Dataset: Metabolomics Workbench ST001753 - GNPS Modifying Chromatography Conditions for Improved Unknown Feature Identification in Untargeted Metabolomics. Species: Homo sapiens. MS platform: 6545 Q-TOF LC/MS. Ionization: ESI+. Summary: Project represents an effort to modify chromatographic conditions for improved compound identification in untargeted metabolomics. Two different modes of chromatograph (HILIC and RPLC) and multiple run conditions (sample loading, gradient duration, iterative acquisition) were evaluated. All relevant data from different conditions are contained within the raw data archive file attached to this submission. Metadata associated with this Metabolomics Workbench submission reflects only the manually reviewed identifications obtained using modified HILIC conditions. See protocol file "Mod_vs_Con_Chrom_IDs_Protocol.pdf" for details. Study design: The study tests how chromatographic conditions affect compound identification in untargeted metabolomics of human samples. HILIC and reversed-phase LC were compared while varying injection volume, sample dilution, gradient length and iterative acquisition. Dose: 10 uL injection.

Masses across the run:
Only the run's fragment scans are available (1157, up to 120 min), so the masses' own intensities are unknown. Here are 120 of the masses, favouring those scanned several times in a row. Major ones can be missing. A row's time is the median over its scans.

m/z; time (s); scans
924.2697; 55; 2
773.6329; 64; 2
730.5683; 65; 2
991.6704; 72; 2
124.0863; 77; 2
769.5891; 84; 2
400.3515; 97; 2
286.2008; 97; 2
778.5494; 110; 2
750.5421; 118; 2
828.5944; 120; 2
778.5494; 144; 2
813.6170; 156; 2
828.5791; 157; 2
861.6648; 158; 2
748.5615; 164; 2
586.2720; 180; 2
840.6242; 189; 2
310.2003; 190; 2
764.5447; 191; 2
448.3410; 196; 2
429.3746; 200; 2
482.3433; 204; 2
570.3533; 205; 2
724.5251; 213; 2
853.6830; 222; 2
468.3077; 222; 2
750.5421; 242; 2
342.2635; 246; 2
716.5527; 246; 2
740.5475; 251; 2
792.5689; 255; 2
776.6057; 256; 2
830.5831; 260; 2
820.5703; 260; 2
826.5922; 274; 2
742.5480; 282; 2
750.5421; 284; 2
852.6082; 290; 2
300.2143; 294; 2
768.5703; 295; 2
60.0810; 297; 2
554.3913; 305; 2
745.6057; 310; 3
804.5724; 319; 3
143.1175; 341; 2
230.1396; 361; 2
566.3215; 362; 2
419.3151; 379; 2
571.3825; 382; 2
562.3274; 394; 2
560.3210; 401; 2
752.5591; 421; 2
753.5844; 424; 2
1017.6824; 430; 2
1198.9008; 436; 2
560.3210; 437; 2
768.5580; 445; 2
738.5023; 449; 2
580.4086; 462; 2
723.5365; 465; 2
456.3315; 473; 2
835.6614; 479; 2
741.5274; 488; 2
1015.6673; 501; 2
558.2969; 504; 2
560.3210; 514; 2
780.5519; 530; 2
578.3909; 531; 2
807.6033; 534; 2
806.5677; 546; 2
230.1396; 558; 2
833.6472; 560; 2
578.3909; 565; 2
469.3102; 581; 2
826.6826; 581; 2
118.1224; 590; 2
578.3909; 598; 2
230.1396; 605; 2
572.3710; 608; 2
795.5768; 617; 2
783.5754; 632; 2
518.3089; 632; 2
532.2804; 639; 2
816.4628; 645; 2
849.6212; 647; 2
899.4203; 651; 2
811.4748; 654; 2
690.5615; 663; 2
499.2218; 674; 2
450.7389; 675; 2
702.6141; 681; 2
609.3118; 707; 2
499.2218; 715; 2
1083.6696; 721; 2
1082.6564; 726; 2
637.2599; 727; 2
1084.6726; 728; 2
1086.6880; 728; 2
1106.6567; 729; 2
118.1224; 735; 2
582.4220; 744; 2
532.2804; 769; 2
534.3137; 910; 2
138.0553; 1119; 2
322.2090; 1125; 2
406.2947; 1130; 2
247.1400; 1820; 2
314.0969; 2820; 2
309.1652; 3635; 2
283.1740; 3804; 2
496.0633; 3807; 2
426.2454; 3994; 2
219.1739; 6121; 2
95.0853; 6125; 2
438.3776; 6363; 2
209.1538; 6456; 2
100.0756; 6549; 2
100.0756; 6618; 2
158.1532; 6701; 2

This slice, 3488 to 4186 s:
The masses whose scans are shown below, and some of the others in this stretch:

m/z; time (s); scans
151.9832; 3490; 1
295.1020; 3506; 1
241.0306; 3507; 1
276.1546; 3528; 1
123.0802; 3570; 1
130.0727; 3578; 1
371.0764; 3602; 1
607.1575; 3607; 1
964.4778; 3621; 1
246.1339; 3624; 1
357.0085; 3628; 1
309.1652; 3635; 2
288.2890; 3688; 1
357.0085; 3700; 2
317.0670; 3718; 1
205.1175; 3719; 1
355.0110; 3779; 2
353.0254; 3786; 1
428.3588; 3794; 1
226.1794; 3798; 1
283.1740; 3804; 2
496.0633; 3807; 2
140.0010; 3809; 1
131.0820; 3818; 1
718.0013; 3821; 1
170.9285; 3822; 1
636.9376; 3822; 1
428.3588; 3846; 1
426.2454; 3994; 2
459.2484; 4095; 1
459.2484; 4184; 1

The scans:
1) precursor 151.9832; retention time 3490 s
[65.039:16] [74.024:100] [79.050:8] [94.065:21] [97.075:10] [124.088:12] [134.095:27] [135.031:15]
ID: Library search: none. Ranked ion formulas (unconfirmed): C3H6NO2S2+ 0.08.

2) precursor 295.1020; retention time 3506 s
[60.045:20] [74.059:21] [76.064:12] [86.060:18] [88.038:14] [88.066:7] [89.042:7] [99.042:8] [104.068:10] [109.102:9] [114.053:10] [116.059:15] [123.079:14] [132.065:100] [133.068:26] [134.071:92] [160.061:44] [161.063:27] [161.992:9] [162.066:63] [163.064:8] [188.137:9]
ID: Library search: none. No confident formula. Low-mass fragments fit 132.065 C5H10NO3+, 86.060 C4H8NO+, 74.059 C3H8NO+, 60.045 C2H6NO+.

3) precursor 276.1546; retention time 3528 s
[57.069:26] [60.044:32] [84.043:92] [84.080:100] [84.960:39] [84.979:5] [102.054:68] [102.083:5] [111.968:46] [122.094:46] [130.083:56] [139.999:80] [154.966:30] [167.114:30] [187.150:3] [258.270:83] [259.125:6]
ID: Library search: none. No confident formula. Low-mass fragments fit 102.054 C4H8NO2+, 84.080 C5H10N+, 60.044 C2H6NO+.

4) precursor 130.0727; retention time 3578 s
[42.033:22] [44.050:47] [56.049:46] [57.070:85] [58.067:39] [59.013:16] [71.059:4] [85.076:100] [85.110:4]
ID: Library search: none. No confident formula. Low-mass fragments fit 85.076 C4H9N2+, 59.013 C2H3O2+, 57.070 C4H9+, 56.049 C3H6N+.

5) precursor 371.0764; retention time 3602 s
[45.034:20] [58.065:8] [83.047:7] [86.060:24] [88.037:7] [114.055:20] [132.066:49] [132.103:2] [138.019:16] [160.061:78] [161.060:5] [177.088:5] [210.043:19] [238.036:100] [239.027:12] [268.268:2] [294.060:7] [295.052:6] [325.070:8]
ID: Best ion formula, uncertain: C11H19N2O10S+. (p = 0.66). Class: Carboxylic acids and derivatives.
Assigned peaks:
  m/z 45.034 C2H5O+
  m/z 58.065 C3H8N+
  m/z 86.060 C4H8NO+
  m/z 114.055 C5H8NO2+
  m/z 132.066 C5H10NO3+
  m/z 138.019 C6H4NO3+
  m/z 160.061 C6H10NO4+
  m/z 161.060 C10H9O2+
  m/z 210.043 C6H12NO5S+
  m/z 238.036 C7H12NO6S+
  m/z 325.070 C10H17N2O8S+ (CH2O2 lost)
Ranked candidates for C11H18N2O10S [M+H]+:
  0.17 O=C(O)CN(CCN(CC(=O)O)CC(=O)CS(=O)(=O)O)CC(=O)O (in silico)
  0.83 other

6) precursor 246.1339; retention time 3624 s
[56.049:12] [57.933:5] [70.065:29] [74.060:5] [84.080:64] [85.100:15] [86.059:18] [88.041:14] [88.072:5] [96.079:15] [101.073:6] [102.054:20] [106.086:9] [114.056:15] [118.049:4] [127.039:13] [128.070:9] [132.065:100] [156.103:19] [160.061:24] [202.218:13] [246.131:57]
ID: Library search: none. Ranked ion formulas (unconfirmed): C11H20NO5+ 0.40. Mass differences fit C6H10O5 to 84.080. Low-mass fragments fit 132.065 C5H10NO3+, 127.039 C6H7O3+, 106.086 C4H12NO2+, 102.054 C4H8NO2+, 84.080 C5H10N+, 74.060 C3H8NO+, 70.065 C4H8N+, 56.049 C3H6N+.

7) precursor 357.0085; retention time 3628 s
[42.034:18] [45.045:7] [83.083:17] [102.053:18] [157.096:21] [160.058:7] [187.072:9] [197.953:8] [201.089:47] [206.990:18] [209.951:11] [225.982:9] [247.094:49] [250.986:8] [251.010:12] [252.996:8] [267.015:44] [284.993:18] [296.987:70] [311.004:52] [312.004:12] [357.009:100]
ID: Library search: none. No confident formula. Mass differences fit C2H4O2 to 296.987. Low-mass fragments fit 42.034 C2H4N+.

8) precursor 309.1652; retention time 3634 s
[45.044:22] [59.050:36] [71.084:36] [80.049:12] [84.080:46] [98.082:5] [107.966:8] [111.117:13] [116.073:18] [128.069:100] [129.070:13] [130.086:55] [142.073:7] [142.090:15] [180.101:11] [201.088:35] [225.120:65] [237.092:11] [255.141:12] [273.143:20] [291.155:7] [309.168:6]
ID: Composition C12H25N2O7+; not identified further. (p = 0.92). Class: Carboxylic acids and derivatives.
Assigned peaks:
  m/z 59.050 C3H7O+
  m/z 80.049 C5H6N+
  m/z 84.080 C5H10N+
  m/z 111.117 C8H15+
  m/z 130.086 C6H12NO2+
  m/z 180.101 C10H14NO2+
  m/z 273.143 C12H21N2O5+ (2 H2O lost)
  m/z 291.155 C12H23N2O6+ (H2O lost)
  m/z 309.168 C12H25N2O7+ precursor

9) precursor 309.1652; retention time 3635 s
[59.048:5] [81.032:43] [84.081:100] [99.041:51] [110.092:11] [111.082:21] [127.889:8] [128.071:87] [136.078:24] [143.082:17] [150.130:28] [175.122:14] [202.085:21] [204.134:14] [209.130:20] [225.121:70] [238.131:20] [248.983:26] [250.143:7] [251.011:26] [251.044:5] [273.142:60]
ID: [M+H]+ of C12H24N2O7; best candidate, uncertain: fructosyl-lysine, NC(CCCCNCC(=O)C(O)C(O)C(O)CO)C(=O)O.

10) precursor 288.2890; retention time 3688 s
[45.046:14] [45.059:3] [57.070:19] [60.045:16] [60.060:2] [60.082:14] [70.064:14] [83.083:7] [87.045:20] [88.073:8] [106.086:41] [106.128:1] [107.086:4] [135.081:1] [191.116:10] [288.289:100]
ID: Composition C17H38NO2+; not identified further. (p = 0.99).
Assigned peaks:
  m/z 57.070 C4H9+
  m/z 60.045 C2H6NO+
  m/z 70.064 C4H8N+
  m/z 87.045 C4H7O2+
  m/z 106.086 C4H12NO2+
  m/z 107.086 C8H11+
  m/z 288.289 C17H38NO2+ precursor

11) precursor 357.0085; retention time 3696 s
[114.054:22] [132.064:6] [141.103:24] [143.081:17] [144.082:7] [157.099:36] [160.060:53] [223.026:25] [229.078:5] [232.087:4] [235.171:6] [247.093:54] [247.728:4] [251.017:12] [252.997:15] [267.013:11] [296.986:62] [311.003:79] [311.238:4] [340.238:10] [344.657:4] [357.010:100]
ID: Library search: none. No confident formula. Mass differences fit CH2O2 to 311.003. Low-mass fragments fit 143.081 C6H11N2O2+, 114.054 C5H8NO2+.

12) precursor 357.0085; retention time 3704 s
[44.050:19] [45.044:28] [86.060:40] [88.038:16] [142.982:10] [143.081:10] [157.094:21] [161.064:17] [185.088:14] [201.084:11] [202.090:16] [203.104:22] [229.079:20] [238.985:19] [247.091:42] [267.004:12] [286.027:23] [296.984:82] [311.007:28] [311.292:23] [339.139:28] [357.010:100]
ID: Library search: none. No confident formula. Low-mass fragments fit 143.081 C6H11N2O2+, 88.038 C3H6NO2+, 86.060 C4H8NO+, 44.050 C2H6N+.

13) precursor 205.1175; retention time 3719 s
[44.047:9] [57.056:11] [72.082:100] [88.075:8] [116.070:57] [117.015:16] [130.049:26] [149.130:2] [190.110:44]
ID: Best ion formula, uncertain: C8H17N2O4+. This spectrum alone may not be enough to confirm it.

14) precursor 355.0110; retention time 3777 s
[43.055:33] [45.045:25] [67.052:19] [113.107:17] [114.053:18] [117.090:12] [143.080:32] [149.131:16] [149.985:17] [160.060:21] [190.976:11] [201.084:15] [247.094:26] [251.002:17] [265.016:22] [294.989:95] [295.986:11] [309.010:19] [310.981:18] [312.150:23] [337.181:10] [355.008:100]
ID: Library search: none. No confident formula. Mass differences fit C2H4O2 to 294.989. Low-mass fragments fit 113.107 C6H13N2+.

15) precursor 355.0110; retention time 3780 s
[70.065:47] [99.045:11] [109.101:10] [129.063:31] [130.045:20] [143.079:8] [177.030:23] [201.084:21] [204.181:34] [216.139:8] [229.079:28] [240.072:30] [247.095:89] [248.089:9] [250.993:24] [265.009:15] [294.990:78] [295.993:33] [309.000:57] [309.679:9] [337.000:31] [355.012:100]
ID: Ion C15H10ClF2N2O2S+, likely [M+H]+ of C15H9ClF2N2O2S; structure open.

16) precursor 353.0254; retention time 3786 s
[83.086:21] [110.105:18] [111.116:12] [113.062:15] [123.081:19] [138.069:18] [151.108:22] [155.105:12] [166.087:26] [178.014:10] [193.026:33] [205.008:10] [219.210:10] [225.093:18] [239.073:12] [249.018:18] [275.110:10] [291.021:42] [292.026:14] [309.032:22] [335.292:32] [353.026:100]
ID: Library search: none. No confident formula. Low-mass fragments fit 123.081 C8H11O+, 111.116 C8H15+.

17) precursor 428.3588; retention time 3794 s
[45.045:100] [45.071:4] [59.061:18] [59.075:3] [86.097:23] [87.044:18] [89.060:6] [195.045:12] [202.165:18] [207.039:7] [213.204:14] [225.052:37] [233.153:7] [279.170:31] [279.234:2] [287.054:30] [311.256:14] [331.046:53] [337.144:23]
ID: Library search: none. No confident formula. Low-mass fragments fit 87.044 C4H7O2+, 86.097 C5H12N+, 59.061 C2H7N2+.

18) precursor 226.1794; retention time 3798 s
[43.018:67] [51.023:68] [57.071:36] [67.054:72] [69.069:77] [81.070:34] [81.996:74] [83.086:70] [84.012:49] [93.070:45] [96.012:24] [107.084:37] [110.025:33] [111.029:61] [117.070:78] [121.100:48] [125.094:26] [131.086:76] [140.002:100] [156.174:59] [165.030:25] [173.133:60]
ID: Best ion formula, uncertain: C13H24NO2+. (p = 0.73).
Assigned peaks:
  m/z 43.018 C2H3O+
  m/z 51.023 C4H3+
  m/z 67.054 C5H7+
  m/z 69.069 C5H9+
  m/z 81.070 C6H9+
  m/z 93.070 C7H9+
  m/z 117.070 C9H9+
  m/z 131.086 C10H11+
  m/z 156.174 C10H22N+ (C3H2O2 lost)
  m/z 173.133 C13H17+ (2 H2O + NH3 lost)

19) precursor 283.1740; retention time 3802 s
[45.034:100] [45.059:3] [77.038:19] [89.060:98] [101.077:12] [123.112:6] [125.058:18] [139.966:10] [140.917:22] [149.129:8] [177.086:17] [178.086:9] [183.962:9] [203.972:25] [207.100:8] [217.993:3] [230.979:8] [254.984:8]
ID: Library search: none. Ranked ion formulas (unconfirmed): C12H27O7+ 0.25. Low-mass fragments fit 89.060 C4H9O2+, 77.038 C6H5+, 45.034 C2H5O+.

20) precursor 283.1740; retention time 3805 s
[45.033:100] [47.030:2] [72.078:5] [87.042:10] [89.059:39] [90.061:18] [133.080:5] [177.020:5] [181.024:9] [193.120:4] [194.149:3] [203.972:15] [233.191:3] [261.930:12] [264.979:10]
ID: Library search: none. Ranked ion formulas (unconfirmed): C12H27O7+ 0.10. Low-mass fragments fit 89.059 C4H9O2+, 45.033 C2H5O+.

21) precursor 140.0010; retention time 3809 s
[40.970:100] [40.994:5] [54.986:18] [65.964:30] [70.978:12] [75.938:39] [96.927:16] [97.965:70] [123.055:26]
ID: Reads as inorganic or metal-containing ion. (p = 0.65)

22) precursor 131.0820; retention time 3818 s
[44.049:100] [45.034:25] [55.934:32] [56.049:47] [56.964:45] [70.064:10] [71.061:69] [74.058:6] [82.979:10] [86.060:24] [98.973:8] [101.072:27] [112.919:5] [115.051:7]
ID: Best ion formula, uncertain: C5H11N2O2+. This spectrum alone may not be enough to confirm it. (p = 0.58).
Assigned peaks:
  m/z 44.049 C2H6N+ (C3H5NO2 lost)
  m/z 45.034 C2H5O+ (C3H6N2O lost)
  m/z 56.049 C3H6N+ (C2H5NO2 lost)
  m/z 71.061 C3H7N2+ (C2H4O2 lost)
  m/z 86.060 C4H8NO+ (CH3NO lost)
  m/z 101.072 C4H9N2O+ (CH2O lost)
Ranked candidates for C5H10N2O2 [M+H]+:
  0.25 2-imidazolidin-1-ylacetic acid, O=C(O)CN1CCNC1
  0.75 other

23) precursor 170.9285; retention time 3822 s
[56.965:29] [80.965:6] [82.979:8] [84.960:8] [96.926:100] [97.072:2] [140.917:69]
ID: Reads as inorganic or metal-containing ion. (p = 0.80)

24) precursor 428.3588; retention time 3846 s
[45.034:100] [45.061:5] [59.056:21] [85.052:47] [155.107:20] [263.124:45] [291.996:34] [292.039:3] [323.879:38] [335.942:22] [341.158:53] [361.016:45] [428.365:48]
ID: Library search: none. No confident formula. Low-mass fragments fit 155.107 C9H15O2+, 45.034 C2H5O+.

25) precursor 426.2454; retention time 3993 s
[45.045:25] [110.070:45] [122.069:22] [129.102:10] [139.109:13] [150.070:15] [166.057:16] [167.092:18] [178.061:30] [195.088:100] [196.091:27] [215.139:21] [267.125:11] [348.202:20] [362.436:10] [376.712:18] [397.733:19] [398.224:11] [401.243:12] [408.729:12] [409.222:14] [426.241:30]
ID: Best ion formula, uncertain: C18H32N7O5+. (p = 0.82).
Assigned peaks:
  m/z 110.070 C5H8N3+
  m/z 129.102 C6H13N2O+
  m/z 167.092 C7H11N4O+
  m/z 178.061 C8H8N3O2+
  m/z 195.088 C8H11N4O2+
  m/z 215.139 C10H19N2O3+
  m/z 348.202 C17H26N5O3+ (CH6N2O2 lost)
  m/z 426.241 C18H32N7O5+ precursor

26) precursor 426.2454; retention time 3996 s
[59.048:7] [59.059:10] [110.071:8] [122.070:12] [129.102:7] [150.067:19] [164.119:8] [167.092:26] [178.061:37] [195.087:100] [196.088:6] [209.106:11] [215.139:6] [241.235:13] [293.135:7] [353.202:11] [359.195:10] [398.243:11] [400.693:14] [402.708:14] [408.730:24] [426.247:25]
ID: Best ion formula, uncertain: C18H32N7O5+. This scan alone may not settle the call. (p = 0.80).
Assigned peaks:
  m/z 59.059 C2H7N2+
  m/z 110.071 C5H8N3+
  m/z 129.102 C6H13N2O+
  m/z 150.067 C7H8N3O+
  m/z 167.092 C7H11N4O+
  m/z 178.061 C8H8N3O2+
  m/z 195.087 C8H11N4O2+
  m/z 209.106 C14H13N2+
  m/z 215.139 C10H19N2O3+
  m/z 293.135 C12H17N6O3+
  m/z 426.247 C18H32N7O5+ precursor

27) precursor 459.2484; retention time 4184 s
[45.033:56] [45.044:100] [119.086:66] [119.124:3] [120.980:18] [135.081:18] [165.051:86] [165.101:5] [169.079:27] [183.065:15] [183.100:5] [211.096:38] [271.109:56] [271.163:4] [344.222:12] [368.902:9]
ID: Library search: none. No confident formula. Low-mass fragments fit 135.081 C9H11O+, 119.086 C9H11+, 45.033 C2H5O+.

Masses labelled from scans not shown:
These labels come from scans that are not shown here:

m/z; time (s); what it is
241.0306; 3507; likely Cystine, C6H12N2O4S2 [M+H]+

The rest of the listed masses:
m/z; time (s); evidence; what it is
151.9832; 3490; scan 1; unknown
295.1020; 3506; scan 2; unknown
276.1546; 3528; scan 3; unknown
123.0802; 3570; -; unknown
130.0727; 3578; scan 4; unknown
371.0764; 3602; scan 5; tentatively C11H19N2O10S+
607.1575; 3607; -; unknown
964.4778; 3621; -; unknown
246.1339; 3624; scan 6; unknown
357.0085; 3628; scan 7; unknown
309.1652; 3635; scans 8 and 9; tentatively fructosyl-lysine, C12H24N2O7 [M+H]+
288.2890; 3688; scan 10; C17H38NO2+
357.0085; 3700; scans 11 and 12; unknown
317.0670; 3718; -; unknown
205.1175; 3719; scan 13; tentatively C8H17N2O4+
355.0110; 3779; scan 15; probably C15H9ClF2N2O2S [M+H]+
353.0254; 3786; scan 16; unknown
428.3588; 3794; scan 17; unknown
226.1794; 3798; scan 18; tentatively C13H24NO2+
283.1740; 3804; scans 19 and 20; unknown
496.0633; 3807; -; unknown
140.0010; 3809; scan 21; probably an inorganic or metal-containing ion
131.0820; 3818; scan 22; tentatively C5H11N2O2+
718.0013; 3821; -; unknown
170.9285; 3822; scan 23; probably an inorganic or metal-containing ion
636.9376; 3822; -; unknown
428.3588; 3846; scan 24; unknown
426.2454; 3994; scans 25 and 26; tentatively C18H32N7O5+
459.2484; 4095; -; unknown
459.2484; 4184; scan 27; unknown